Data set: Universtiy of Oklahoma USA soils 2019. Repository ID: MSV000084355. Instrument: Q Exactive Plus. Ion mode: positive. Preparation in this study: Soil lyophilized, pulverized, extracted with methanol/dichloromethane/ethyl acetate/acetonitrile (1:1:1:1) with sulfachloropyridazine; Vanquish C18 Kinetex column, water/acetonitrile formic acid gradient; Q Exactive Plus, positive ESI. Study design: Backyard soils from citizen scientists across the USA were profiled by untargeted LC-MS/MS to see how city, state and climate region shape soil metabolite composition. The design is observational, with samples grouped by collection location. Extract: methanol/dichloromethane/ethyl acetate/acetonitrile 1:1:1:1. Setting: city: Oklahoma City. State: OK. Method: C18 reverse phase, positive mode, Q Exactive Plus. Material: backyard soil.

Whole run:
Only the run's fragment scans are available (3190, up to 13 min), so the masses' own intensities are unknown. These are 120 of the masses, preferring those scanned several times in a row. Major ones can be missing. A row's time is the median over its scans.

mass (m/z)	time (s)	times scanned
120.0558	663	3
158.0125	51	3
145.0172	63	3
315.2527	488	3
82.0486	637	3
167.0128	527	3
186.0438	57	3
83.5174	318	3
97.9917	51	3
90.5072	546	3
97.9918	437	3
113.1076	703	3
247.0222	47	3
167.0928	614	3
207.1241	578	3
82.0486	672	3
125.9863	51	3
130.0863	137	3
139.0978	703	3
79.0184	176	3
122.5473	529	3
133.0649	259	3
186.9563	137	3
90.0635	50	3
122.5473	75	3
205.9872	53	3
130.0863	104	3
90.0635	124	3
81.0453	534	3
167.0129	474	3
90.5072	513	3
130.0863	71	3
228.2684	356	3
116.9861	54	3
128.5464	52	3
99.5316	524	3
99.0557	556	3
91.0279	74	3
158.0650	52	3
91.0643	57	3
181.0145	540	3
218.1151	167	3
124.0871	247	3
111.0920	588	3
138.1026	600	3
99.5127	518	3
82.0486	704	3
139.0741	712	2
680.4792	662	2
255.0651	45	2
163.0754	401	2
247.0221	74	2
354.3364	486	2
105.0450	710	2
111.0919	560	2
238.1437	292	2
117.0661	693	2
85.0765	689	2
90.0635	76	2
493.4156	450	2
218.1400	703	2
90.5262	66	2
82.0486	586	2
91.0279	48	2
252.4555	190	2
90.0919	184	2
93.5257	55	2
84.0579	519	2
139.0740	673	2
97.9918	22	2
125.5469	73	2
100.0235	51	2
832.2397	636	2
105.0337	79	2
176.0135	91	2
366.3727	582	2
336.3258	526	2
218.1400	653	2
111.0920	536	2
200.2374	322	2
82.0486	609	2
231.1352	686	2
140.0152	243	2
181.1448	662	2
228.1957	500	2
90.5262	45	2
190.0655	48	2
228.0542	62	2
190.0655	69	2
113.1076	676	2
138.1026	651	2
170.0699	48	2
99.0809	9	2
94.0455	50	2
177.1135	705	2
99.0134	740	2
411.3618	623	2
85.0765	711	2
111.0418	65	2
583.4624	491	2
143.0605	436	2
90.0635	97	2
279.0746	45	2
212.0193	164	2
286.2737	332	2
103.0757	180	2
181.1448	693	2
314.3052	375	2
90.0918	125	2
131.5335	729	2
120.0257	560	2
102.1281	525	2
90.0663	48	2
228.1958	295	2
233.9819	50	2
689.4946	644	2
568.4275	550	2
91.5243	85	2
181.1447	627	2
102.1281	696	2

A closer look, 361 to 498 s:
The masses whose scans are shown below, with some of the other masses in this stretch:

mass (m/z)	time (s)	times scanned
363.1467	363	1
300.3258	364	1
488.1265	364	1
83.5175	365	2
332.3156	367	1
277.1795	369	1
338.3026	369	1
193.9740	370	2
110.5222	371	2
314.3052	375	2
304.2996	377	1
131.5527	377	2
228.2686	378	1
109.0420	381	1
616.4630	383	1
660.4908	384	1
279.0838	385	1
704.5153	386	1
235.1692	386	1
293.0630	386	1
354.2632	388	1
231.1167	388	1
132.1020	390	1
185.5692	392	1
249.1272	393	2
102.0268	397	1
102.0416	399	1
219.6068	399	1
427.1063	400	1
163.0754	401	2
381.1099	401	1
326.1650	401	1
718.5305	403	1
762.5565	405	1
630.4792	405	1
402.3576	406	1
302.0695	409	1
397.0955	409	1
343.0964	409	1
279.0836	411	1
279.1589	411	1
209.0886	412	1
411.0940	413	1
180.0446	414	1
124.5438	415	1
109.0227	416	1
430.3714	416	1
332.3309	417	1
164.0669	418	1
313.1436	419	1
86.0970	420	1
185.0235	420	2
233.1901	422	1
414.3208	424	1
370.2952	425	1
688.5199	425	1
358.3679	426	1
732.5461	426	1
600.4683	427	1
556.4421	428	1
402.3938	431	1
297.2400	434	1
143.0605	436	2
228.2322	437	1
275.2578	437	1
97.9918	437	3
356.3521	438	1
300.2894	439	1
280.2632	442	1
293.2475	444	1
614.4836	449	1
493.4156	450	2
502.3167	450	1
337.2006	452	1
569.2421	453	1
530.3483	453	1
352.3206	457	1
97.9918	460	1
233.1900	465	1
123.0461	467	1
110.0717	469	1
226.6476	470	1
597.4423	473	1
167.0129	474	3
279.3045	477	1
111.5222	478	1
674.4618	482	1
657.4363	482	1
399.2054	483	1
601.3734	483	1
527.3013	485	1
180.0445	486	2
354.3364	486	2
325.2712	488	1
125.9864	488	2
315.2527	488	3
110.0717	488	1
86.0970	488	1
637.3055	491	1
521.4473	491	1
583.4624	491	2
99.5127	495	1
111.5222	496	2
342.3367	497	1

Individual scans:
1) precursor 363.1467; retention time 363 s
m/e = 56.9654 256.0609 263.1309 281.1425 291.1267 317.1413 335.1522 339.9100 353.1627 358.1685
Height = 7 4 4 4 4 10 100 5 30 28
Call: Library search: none. Formula candidates: C16H27O7S+, score 0.59; C19H24ClN2O3+, score 0.13. Top candidate: [M+H]+ of C16H26O7S. If C16H27O7S+: fragment formulas: 335.1522 C15H27O6S+, 317.1413 C15H25O5S+, 263.1309 C12H23O4S+. Precursor loses CO to 335.1522, CH2O2 to 317.1413.

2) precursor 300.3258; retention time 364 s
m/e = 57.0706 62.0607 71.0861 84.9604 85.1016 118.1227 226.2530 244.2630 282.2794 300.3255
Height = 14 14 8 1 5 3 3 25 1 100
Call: Ion formula C19H42NO+; adduct and structure open. Class: Organonitrogen compounds.
Fragment ions: 57.0706 C4H9+; 62.0607 C2H8NO+; 71.0861 C5H11+; 85.1016 C6H13+; 118.1227 C6H16NO+ loss of C13H26; 226.2530 C15H32N+ loss of C4H10O; 244.2630 C15H34NO+ loss of C4H8; 300.3255 C19H42NO+ precursor

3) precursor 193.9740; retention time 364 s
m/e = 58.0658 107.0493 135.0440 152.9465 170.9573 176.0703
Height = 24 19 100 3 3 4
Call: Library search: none. Formula: undetermined.

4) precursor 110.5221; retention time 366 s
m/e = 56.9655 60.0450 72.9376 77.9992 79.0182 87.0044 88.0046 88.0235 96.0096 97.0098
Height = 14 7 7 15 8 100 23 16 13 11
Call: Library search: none. Formula: undetermined.

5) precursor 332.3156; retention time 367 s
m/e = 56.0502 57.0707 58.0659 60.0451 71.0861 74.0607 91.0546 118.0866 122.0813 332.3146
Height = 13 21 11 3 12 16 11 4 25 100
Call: Ion formula C19H42NO3+; adduct and structure open. Class: Organonitrogen compounds.
Fragment ions: 56.0502 C3H6N+; 57.0707 C4H9+; 58.0659 C3H8N+; 60.0451 C2H6NO+; 71.0861 C5H11+; 74.0607 C3H8NO+; 91.0546 C7H7+; 118.0866 C5H12NO2+; 122.0813 C4H12NO3+; 332.3146 C19H42NO3+ precursor
Candidates for C19H42NO3 [M]+, with the chance of each: CCCCCCCCCCCCCCC[N+](O)(CCO)CCO (in silico): 15%; not listed: 85%

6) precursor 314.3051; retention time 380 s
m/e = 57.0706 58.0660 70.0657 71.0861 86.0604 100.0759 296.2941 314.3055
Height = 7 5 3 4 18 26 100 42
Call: Ion C19H40NO2+, likely [M+H]+ of C19H39NO2; structure open.
Fragment ions: 57.0706 C4H9+; 58.0660 C3H8N+; 71.0861 C5H11+; 86.0604 C4H8NO+; 100.0759 C5H10NO+; 296.2941 C19H38NO+ loss of H2O; 314.3055 C19H40NO2+ precursor

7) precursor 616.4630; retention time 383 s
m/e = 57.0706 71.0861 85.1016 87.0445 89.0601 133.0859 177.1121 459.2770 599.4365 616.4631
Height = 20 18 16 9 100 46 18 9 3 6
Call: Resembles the [M+NH4]+ spectrum of Polidocanol (CCCCCCCCCCCCOCCOCCOCCOCCOCCOCCOCCOCCOCCO, m/z 600.4681); the precursor differs by +O. Ion C30H66NO11+, neutral C30H62O11. Most simply an extra oxygen (hydroxylated or oxidized form), position undetermined. The link is tentative.
Fragment ions: 57.0706 C4H9+; 71.0861 C5H11+; 85.1016 C6H13+; 87.0445 C4H7O2+; 89.0601 C4H9O2+; 133.0859 C6H13O3+; 177.1121 C8H17O4+; 599.4365 C30H63O11+ loss of NH3; 616.4631 C30H66NO11+ precursor

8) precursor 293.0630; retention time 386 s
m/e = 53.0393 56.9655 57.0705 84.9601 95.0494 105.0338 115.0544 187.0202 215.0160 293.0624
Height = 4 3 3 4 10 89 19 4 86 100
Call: Ion C18H13O2S+, likely [M+H]+ of C18H12O2S; structure open.
Fragment ions: 53.0393 C4H5+; 95.0494 C6H7O+ loss of C12H6OS; 105.0338 C7H5O+ loss of C11H8OS; 115.0544 C9H7+ loss of C9H6O2S; 215.0160 C12H7O2S+ loss of C6H6; 293.0624 C18H13O2S+ precursor
Candidates for C18H12O2S [M+H]+, with the chance of each: (5-benzoylthiophen-2-yl)-phenylmethanone, O=C(c1ccccc1)c1ccc(C(=O)c2ccccc2)s1: 27%; (4-benzoylthiophen-2-yl)-phenylmethanone, O=C(c1ccccc1)c1csc(C(=O)c2ccccc2)c1: 4%; not listed: 69%

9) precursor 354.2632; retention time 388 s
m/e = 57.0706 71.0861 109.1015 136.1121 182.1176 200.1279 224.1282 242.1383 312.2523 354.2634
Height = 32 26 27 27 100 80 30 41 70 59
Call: Ion formula C20H36NO4+; adduct and structure open.
Fragment ions: 57.0706 C4H9+; 71.0861 C5H11+; 109.1015 C8H13+; 136.1121 C9H14N+; 182.1176 C10H16NO2+ loss of C10H20O2; 200.1279 C10H18NO3+ loss of C10H18O; 224.1282 C12H18NO3+ loss of C8H18O; 242.1383 C12H20NO4+ loss of C8H16; 354.2634 C20H36NO4+ precursor

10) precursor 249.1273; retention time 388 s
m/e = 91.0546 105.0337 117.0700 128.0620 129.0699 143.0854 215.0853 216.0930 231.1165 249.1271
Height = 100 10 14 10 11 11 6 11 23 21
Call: Ion formula C18H17O+; adduct and structure open.
Fragment ions: 91.0546 C7H7+ loss of C11H10O; 105.0337 C7H5O+ loss of C11H12; 117.0700 C9H9+ loss of C9H8O; 128.0620 C10H8+•; 129.0699 C10H9+ loss of C8H8O; 143.0854 C11H11+ loss of C7H6O; 215.0853 C17H11+; 216.0930 C17H12+•; 231.1165 C18H15+ loss of H2O; 249.1271 C18H17O+ precursor

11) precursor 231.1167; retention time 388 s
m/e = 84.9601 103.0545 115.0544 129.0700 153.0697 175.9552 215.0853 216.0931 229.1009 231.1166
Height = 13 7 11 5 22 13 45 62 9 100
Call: Ion formula C18H15+; adduct and structure open.
Fragment ions: 103.0545 C8H7+ loss of C10H8; 115.0544 C9H7+ loss of C9H8; 129.0700 C10H9+ loss of C8H6; 153.0697 C12H9+ loss of C6H6; 215.0853 C17H11+ loss of CH4; 216.0931 C17H12+•; 231.1166 C18H15+ precursor

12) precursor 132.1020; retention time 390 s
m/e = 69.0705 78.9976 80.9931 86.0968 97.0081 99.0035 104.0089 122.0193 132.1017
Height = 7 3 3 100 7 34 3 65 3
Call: Ion C6H14NO2+, likely [M+H]+ of C6H13NO2; structure open.
Fragment ions: 69.0705 C5H9+ loss of CH5NO2; 86.0968 C5H12N+ loss of CH2O2; 132.1017 C6H14NO2+ precursor
Candidates for C6H13NO2 [M+H]+, with the chance of each: Leucine, CC(C)CC(N)C(=O)O: 30%; Isoleucine, CCC(C)C(N)C(=O)O: 13%; Norleucine, CCCCC(N)C(=O)O: 3%; not listed: 54%

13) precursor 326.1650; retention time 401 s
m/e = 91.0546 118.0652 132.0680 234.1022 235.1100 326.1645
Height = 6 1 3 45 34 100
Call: Ion formula probably C22H20N3+.
Fragment ions: 91.0546 C7H7+; 234.1022 C15H12N3+ loss of C7H8; 235.1100 C15H13N3+•; 326.1645 C22H20N3+ precursor

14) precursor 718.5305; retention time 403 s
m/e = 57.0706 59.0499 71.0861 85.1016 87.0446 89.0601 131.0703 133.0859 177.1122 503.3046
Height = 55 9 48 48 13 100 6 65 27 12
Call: Ion C35H76NO13+, likely [M+NH4]+ of C35H72O13; structure open. Class: Organooxygen compounds.
Fragment ions: 57.0706 C4H9+; 59.0499 C3H7O+; 71.0861 C5H11+; 85.1016 C6H13+; 87.0446 C4H7O2+; 89.0601 C4H9O2+; 131.0703 C6H11O3+; 133.0859 C6H13O3+; 177.1122 C8H17O4+
Candidates for C35H72O13 [M+NH4]+, with the chance of each: CCCCCCCCCCCOCCOCCOCCOCCOCCOCCOCCOCCOCCOCCOCCOCCO: 48%; not listed: 52%

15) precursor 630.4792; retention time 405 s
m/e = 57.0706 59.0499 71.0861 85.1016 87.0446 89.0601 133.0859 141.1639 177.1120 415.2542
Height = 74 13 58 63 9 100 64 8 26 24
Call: Tentatively CCCCCCCCCCCOCCOCCOCCOCCOCCOCCOCCOCCOCCOCCO or a related isomer (C31H64O11, [M+NH4]+). Class: Organooxygen compounds.
Fragment ions: 57.0706 C4H9+; 59.0499 C3H7O+; 71.0861 C5H11+; 85.1016 C6H13+; 87.0446 C4H7O2+; 89.0601 C4H9O2+; 133.0859 C6H13O3+; 141.1639 C10H21+; 177.1120 C8H17O4+; 415.2542 C18H39O10+

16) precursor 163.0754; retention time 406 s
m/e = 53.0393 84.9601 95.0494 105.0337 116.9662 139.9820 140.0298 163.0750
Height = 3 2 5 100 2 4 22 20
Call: Ion formula C10H11O2+; adduct and structure open.
Fragment ions: 95.0494 C6H7O+ loss of C4H4O; 105.0337 C7H5O+ loss of C3H6O; 163.0750 C10H11O2+ precursor
Candidates, with the chance of each: 3-hydroxypropyl benzoate, O=C(OCCCO)c1ccccc1 as [M+H-H2O]+: 5%; Benzoylacetone, CC(=O)CC(=O)c1ccccc1 as [M+H]+: 5%; Allyl benzoate, C=CCOC(=O)c1ccccc1 as [M+H]+: 4%; not listed: 86%

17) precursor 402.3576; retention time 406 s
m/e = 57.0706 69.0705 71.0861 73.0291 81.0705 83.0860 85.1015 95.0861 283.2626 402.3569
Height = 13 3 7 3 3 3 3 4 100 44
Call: Ion formula C23H48NO4+; adduct and structure open.
Fragment ions: 57.0706 C4H9+; 71.0861 C5H11+; 283.2626 C18H35O2+ loss of C5H13NO2; 402.3569 C23H48NO4+ precursor

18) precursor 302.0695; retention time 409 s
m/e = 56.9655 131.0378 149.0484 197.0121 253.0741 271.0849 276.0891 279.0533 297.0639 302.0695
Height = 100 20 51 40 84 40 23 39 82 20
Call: Reads as calcium adduct ion (CaC14H16NO4+).

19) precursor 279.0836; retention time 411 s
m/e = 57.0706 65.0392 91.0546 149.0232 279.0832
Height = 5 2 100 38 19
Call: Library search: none. Formula candidates: C12H16NaO6+, score 0.21; C10H19N2O3S2+, score 0.12. Fragments with one fitting formula: 91.0546 C7H7+. Possible markers: 91.0546 (benzyl or tropylium).

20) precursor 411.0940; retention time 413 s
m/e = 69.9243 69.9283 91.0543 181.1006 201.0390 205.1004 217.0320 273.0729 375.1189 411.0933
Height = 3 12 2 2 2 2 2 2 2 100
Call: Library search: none. Formula: undetermined. Precursor loses HCl to 375.1189. Fragments with one fitting formula: 91.0543 C7H7+. Possible markers: 91.0543 (benzyl or tropylium).

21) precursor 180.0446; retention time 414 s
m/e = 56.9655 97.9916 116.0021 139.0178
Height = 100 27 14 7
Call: Reads as calcium adduct ion (CaC6H10N3O+).

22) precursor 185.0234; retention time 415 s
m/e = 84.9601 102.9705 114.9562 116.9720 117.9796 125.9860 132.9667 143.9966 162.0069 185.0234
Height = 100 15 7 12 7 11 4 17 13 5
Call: Reads as calcium adduct ion (CaC5H9N2O3+).

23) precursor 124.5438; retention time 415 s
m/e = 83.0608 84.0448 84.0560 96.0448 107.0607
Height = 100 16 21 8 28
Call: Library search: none. Formula: undetermined.

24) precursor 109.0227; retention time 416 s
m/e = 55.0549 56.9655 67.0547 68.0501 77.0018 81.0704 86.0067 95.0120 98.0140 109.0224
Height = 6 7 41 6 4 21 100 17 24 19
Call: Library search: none. Formula: undetermined.

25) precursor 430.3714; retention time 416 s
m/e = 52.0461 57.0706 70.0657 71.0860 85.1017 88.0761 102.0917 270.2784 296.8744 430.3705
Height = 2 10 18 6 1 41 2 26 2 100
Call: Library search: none. Formula candidates: C25H52NO2S+, score 0.20. Fragments with one fitting formula: 102.0917 C5H12NO+, 88.0761 C4H10NO+, 71.0860 C5H11+, 70.0657 C4H8N+, 57.0706 C4H9+. Possible markers: 70.0657 (proline immonium).

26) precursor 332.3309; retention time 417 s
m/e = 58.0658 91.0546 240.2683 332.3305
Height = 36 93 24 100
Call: Likely Benzyl-dimethyl-tetradecylammonium, CCCCCCCCCCCCCC[N+](C)(C)Cc1ccccc1 or a close isomer (C23H42N, [M]+). Class: Benzene and substituted derivatives.
Fragment ions: 58.0658 C3H8N+; 91.0546 C7H7+; 240.2683 C16H34N+ loss of C7H8; 332.3305 C23H42N+ precursor

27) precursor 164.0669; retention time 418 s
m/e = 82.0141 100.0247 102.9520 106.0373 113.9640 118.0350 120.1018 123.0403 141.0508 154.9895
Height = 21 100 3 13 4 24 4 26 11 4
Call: Reads as magnesium adduct ion (MgC6H10N3O+).

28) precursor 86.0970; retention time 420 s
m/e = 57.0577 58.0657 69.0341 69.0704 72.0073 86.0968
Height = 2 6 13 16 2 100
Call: Ion C5H12N+, likely [M+H]+ of C5H11N; structure open.
Fragment ions: 58.0657 C3H8N+ loss of C2H4; 69.0704 C5H9+ loss of NH3; 86.0968 C5H12N+ precursor
Candidates for C5H11N [M+H]+, with the chance of each: Piperidine, C1CCNCC1: 40%; 3-methylbutan-1-imine, CC(C)CC=N: 10%; 2-methylbutan-1-imine, CCC(C)C=N: 4%; not listed: 46%

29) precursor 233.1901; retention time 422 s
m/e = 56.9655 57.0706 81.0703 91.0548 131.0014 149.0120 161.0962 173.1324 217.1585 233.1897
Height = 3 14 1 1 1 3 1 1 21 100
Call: Ion C16H25O+, likely [M+H]+ of C16H24O; structure open.
Fragment ions: 57.0706 C4H9+ loss of C12H16O; 81.0703 C6H9+ loss of C10H16O; 161.0962 C11H13O+ loss of C5H12; 173.1324 C13H17+ loss of C3H8O; 217.1585 C15H21O+ loss of CH4; 233.1897 C16H25O+ precursor
Candidates for C16H24O [M+H]+, with the chance of each: 1-(3,5-ditert-butylphenyl)ethanone, CC(=O)c1cc(C(C)(C)C)cc(C(C)(C)C)c1: 8%; 2,6-ditert-butyl-4-ethenylphenol, C=Cc1cc(C(C)(C)C)c(O)c(C(C)(C)C)c1: 8%; not listed: 84%

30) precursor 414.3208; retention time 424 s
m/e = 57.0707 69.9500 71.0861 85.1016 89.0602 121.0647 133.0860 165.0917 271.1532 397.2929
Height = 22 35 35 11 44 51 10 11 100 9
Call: Ion formula C23H44NO5+; adduct and structure open.
Fragment ions: 57.0707 C4H9+; 71.0861 C5H11+; 85.1016 C6H13+; 121.0647 C8H9O+; 165.0917 C10H13O2+

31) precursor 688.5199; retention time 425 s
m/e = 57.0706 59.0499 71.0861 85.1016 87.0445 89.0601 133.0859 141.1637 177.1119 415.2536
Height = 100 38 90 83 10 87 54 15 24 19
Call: Tentatively CCCCCCCCCCCCOCCOCCOCCOCCOCCOCCOCCOCCOCCOCCOCCO or a related isomer (C34H70O12, [M+NH4]+). Class: Organooxygen compounds.
Fragment ions: 57.0706 C4H9+; 59.0499 C3H7O+; 71.0861 C5H11+; 85.1016 C6H13+; 87.0445 C4H7O2+; 89.0601 C4H9O2+; 133.0859 C6H13O3+; 141.1637 C10H21+; 177.1119 C8H17O4+; 415.2536 C18H39O10+

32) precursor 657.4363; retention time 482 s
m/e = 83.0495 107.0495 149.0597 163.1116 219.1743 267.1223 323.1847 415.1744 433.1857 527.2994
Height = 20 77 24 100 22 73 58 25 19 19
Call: Likely CC(C)(C)c1cc(CCC(=O)OCC(CO)(CO)COC(=O)CCc2cc(C(C)(C)C)c(O)c(C(C)(C)C)c2)cc(C(C)(C)C)c1O (C39H60O8, [M+H]+). Class: Benzene and substituted derivatives.
Fragment ions: 83.0495 C5H7O+; 107.0495 C7H7O+ hydroxybenzyl; 149.0597 C9H9O2+; 163.1116 C11H15O+; 219.1743 C15H23O+ (*Cc1cc(C(C)(C)C)c(O)c(C(C)(C)C)c1); 267.1223 C14H19O5+; 323.1847 C18H27O5+; 415.1744 C23H27O7+; 433.1857 C23H29O8+; 527.2994 C31H43O7+ loss of C8H18O
Candidates for C39H60O8 [M+H]+, with the chance of each: CC(C)(C)c1cc(CCC(=O)OCC(CO)(CO)COC(=O)CCc2cc(C(C)(C)C)c(O)c(C(C)(C)C)c2)cc(C(C)(C)C)c1O: 72%; not listed: 28%

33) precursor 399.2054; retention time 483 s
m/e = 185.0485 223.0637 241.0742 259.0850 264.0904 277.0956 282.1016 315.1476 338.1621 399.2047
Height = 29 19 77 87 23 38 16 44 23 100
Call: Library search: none. Formula: undetermined.

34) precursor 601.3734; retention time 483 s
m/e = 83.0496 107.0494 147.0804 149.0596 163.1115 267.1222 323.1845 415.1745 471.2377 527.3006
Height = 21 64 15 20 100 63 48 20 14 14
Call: Ion formula probably C35H53O8+.
Fragment ions: 83.0496 C5H7O+; 107.0494 C7H7O+; 147.0804 C10H11O+; 149.0596 C9H9O2+; 163.1115 C11H15O+; 267.1222 C14H19O5+; 323.1845 C18H27O5+; 415.1745 C23H27O7+ loss of C12H26O; 471.2377 C27H35O7+ loss of C8H18O; 527.3006 C31H43O7+ loss of C4H10O
Candidates for C35H52O8 [M+H]+, with the chance of each: CC(C)(C)c1cc(CCC(=O)OCC(CO)(CO)COC(=O)CCc2cc(C(C)(C)C)c(O)c(C(C)(C)C)c2)ccc1O (in silico): 16%; not listed: 84%

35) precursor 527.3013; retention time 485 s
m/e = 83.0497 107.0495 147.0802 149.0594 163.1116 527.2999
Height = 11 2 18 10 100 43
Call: Ion formula probably C31H43O7+. Another ion of the same compound would help confirm this.
Fragment ions: 83.0497 C5H7O+; 147.0802 C10H11O+; 149.0594 C9H9O2+; 163.1116 C11H15O+; 527.2999 C31H43O7+ precursor

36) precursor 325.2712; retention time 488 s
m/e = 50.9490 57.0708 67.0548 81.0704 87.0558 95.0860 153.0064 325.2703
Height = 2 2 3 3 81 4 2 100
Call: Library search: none. Formula candidates: C16H33N6O+, score 0.31. Fragments with one fitting formula: 87.0558 C3H7N2O+.

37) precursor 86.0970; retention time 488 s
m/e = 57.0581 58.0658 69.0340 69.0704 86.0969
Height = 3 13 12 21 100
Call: Ion C5H12N+, likely [M+H]+ of C5H11N; structure open.
Fragment ions: 58.0658 C3H8N+ loss of C2H4; 69.0704 C5H9+ loss of NH3; 86.0969 C5H12N+ precursor
Candidates for C5H11N [M+H]+, with the chance of each: Piperidine, C1CCNCC1: 41%; 3-methylbutan-1-imine, CC(C)CC=N: 10%; 2-methylbutan-1-imine, CCC(C)C=N: 4%; not listed: 45%

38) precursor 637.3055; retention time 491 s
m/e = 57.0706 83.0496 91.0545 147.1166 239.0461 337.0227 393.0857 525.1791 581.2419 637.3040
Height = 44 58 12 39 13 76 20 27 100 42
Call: Ion formula probably C33H51O8P2+.
Fragment ions: 57.0706 C4H9+; 83.0496 C5H7O+; 91.0545 C7H7+; 147.1166 C11H15+; 239.0461 C11H12O4P+; 337.0227 C11H15O8P2+; 393.0857 C15H23O8P2+; 525.1791 C25H35O8P2+ loss of C8H16; 581.2419 C29H43O8P2+ loss of C4H8; 637.3040 C33H51O8P2+ precursor
Candidates for C33H50O8P2 [M+H]+, with the chance of each: CC(C)(C)c1ccc(OP2(=O)OCC3(CO2)COP(=O)(Oc2ccc(C(C)(C)C)cc2C(C)(C)C)OC3)c(C(C)(C)C)c1: 49%; not listed: 51%

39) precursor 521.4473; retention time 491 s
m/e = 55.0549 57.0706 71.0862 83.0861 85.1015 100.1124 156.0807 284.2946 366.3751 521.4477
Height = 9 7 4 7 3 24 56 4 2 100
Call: Ion formula probably C35H57N2O+.
Fragment ions: 55.0549 C4H7+; 57.0706 C4H9+; 71.0862 C5H11+; 83.0861 C6H11+; 85.1015 C6H13+; 100.1124 C6H14N+; 156.0807 C11H10N+; 284.2946 C18H38NO+; 521.4477 C35H57N2O+ precursor

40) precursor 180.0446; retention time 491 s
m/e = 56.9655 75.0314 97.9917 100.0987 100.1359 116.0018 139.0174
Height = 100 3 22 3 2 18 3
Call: Reads as calcium adduct ion (CaC6H10N3O+).

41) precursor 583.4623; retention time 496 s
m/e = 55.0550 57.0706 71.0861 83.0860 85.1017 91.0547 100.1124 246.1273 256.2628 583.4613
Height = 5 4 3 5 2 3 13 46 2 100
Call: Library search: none. Formula candidates: C40H59N2O+, score 0.44. Fragments with one fitting formula: 100.1124 C6H14N+, 91.0547 C7H7+, 83.0860 C6H11+, 71.0861 C5H11+, 57.0706 C4H9+, 55.0550 C4H7+.

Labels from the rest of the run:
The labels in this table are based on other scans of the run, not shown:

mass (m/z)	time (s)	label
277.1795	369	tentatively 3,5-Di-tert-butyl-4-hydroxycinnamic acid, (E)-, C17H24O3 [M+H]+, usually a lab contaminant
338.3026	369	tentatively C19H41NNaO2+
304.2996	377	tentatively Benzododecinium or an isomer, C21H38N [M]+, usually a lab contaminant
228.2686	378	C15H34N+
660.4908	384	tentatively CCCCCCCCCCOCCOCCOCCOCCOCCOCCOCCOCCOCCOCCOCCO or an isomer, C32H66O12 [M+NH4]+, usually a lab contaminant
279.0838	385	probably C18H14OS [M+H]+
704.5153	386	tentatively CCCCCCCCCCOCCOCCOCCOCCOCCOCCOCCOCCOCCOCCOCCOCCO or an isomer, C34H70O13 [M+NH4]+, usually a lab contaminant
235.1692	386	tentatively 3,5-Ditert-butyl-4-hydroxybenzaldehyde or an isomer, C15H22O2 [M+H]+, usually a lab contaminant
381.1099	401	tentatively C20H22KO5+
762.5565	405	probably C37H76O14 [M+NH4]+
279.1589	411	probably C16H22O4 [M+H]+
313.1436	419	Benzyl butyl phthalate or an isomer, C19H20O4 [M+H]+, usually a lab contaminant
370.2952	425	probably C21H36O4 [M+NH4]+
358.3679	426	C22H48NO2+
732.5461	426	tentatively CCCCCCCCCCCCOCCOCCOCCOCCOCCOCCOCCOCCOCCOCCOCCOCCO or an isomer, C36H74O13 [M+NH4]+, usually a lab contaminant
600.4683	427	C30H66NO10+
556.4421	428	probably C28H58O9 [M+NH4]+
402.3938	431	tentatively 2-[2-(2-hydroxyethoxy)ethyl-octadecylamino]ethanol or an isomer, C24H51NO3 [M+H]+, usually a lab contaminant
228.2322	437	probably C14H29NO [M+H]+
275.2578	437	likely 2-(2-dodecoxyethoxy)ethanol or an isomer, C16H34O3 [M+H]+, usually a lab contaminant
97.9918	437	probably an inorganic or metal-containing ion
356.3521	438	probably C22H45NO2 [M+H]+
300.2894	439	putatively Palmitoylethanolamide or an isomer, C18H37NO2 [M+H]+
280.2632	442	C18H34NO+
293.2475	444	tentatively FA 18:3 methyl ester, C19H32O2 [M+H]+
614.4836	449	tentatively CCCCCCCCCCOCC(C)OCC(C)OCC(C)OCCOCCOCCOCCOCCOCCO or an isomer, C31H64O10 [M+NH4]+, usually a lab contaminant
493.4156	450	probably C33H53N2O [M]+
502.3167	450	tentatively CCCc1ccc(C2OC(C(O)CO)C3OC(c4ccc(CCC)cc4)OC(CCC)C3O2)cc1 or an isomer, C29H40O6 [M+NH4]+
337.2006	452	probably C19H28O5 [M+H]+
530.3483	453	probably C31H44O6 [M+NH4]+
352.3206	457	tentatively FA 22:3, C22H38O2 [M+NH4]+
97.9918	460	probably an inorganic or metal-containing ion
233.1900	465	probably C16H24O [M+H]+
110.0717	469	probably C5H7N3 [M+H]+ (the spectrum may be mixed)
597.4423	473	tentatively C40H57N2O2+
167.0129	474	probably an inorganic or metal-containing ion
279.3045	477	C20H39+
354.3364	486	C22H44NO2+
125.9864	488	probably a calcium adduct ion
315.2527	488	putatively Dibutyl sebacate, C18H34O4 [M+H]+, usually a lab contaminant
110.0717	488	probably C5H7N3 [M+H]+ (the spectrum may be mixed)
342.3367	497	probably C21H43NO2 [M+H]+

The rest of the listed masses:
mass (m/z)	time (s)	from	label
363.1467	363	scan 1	unknown
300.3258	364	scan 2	C19H42NO+
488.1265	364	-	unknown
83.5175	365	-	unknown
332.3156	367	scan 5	C19H42NO3+
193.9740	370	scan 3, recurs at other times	unknown (perhaps background, or a peak's tail)
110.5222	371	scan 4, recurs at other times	unknown (perhaps background, or a peak's tail)
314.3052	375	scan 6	probably C19H39NO2 [M+H]+
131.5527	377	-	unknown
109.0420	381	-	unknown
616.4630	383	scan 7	probably C30H62O11 [M+NH4]+
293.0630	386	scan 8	probably C18H12O2S [M+H]+
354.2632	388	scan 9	C20H36NO4+
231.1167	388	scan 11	C18H15+
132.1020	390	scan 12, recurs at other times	probably C6H13NO2 [M+H]+ (perhaps background, or a peak's tail)
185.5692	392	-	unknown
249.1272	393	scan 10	C18H17O+
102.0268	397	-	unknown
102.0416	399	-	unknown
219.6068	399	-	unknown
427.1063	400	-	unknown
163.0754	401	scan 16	C10H11O2+
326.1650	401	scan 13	tentatively C22H20N3+
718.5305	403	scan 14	probably C35H72O13 [M+NH4]+
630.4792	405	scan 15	tentatively CCCCCCCCCCCOCCOCCOCCOCCOCCOCCOCCOCCOCCOCCO or an isomer, C31H64O11 [M+NH4]+, usually a lab contaminant
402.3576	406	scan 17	C23H48NO4+
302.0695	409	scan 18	probably a calcium adduct ion
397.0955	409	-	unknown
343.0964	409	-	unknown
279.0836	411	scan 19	unknown
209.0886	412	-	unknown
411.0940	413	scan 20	unknown
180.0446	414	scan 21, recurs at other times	probably a calcium adduct ion (perhaps background, or a peak's tail)
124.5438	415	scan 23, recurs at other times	unknown (perhaps background, or a peak's tail)
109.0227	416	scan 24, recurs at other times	unknown (perhaps background, or a peak's tail)
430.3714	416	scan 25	unknown
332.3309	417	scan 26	likely Benzyl-dimethyl-tetradecylammonium or an isomer, C23H42N [M]+, usually a lab contaminant
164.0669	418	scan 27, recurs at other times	probably a magnesium adduct ion (perhaps background, or a peak's tail)
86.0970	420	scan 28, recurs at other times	probably C5H11N [M+H]+ (perhaps background, or a peak's tail)
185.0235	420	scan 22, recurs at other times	probably a calcium adduct ion (perhaps background, or a peak's tail)
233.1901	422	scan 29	probably C16H24O [M+H]+
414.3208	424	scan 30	C23H44NO5+
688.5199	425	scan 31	tentatively CCCCCCCCCCCCOCCOCCOCCOCCOCCOCCOCCOCCOCCOCCOCCO or an isomer, C34H70O12 [M+NH4]+, usually a lab contaminant
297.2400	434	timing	probably [M+Na]+ of the molecule that gives 275.2578 (likely 2-(2-dodecoxyethoxy)ethanol or an isomer), usually a lab contaminant
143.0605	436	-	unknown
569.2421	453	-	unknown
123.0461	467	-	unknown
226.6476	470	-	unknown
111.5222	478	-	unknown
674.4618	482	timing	probably [M+NH4]+ of the molecule that gives 657.4363 (C39H60O8), usually a lab contaminant
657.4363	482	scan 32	likely CC(C)(C)c1cc(CCC(=O)OCC(CO)(CO)COC(=O)CCc2cc(C(C)(C)C)c(O)c(C(C)(C)C)c2)cc(C(C)(C)C)c1O, C39H60O8 [M+H]+, usually a lab contaminant
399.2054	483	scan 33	unknown
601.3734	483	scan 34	tentatively C35H53O8+
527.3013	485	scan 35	tentatively C31H43O7+
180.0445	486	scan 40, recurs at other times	probably a calcium adduct ion (perhaps background, or a peak's tail)
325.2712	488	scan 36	unknown
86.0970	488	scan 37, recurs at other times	probably C5H11N [M+H]+ (perhaps background, or a peak's tail)
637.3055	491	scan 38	tentatively C33H51O8P2+
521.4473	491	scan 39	tentatively C35H57N2O+
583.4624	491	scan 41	unknown
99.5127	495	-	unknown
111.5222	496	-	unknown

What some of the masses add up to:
- At 437 s, 2 masses probably come from one molecule, likely 2-(2-dodecoxyethoxy)ethanol or an isomer (C16H34O3), usually a lab contaminant: 275.2578 [M+H]+ and 297.2400 [M+Na]+.
- At 482 s, 2 masses probably come from one molecule, likely CC(C)(C)c1cc(CCC(=O)OCC(CO)(CO)COC(=O)CCc2cc(C(C)(C)C)c(O)c(C(C)(C)C)c2)cc(C(C)(C)C)c1O (C39H60O8), usually a lab contaminant: 657.4363 [M+H]+ and 674.4618 [M+NH4]+.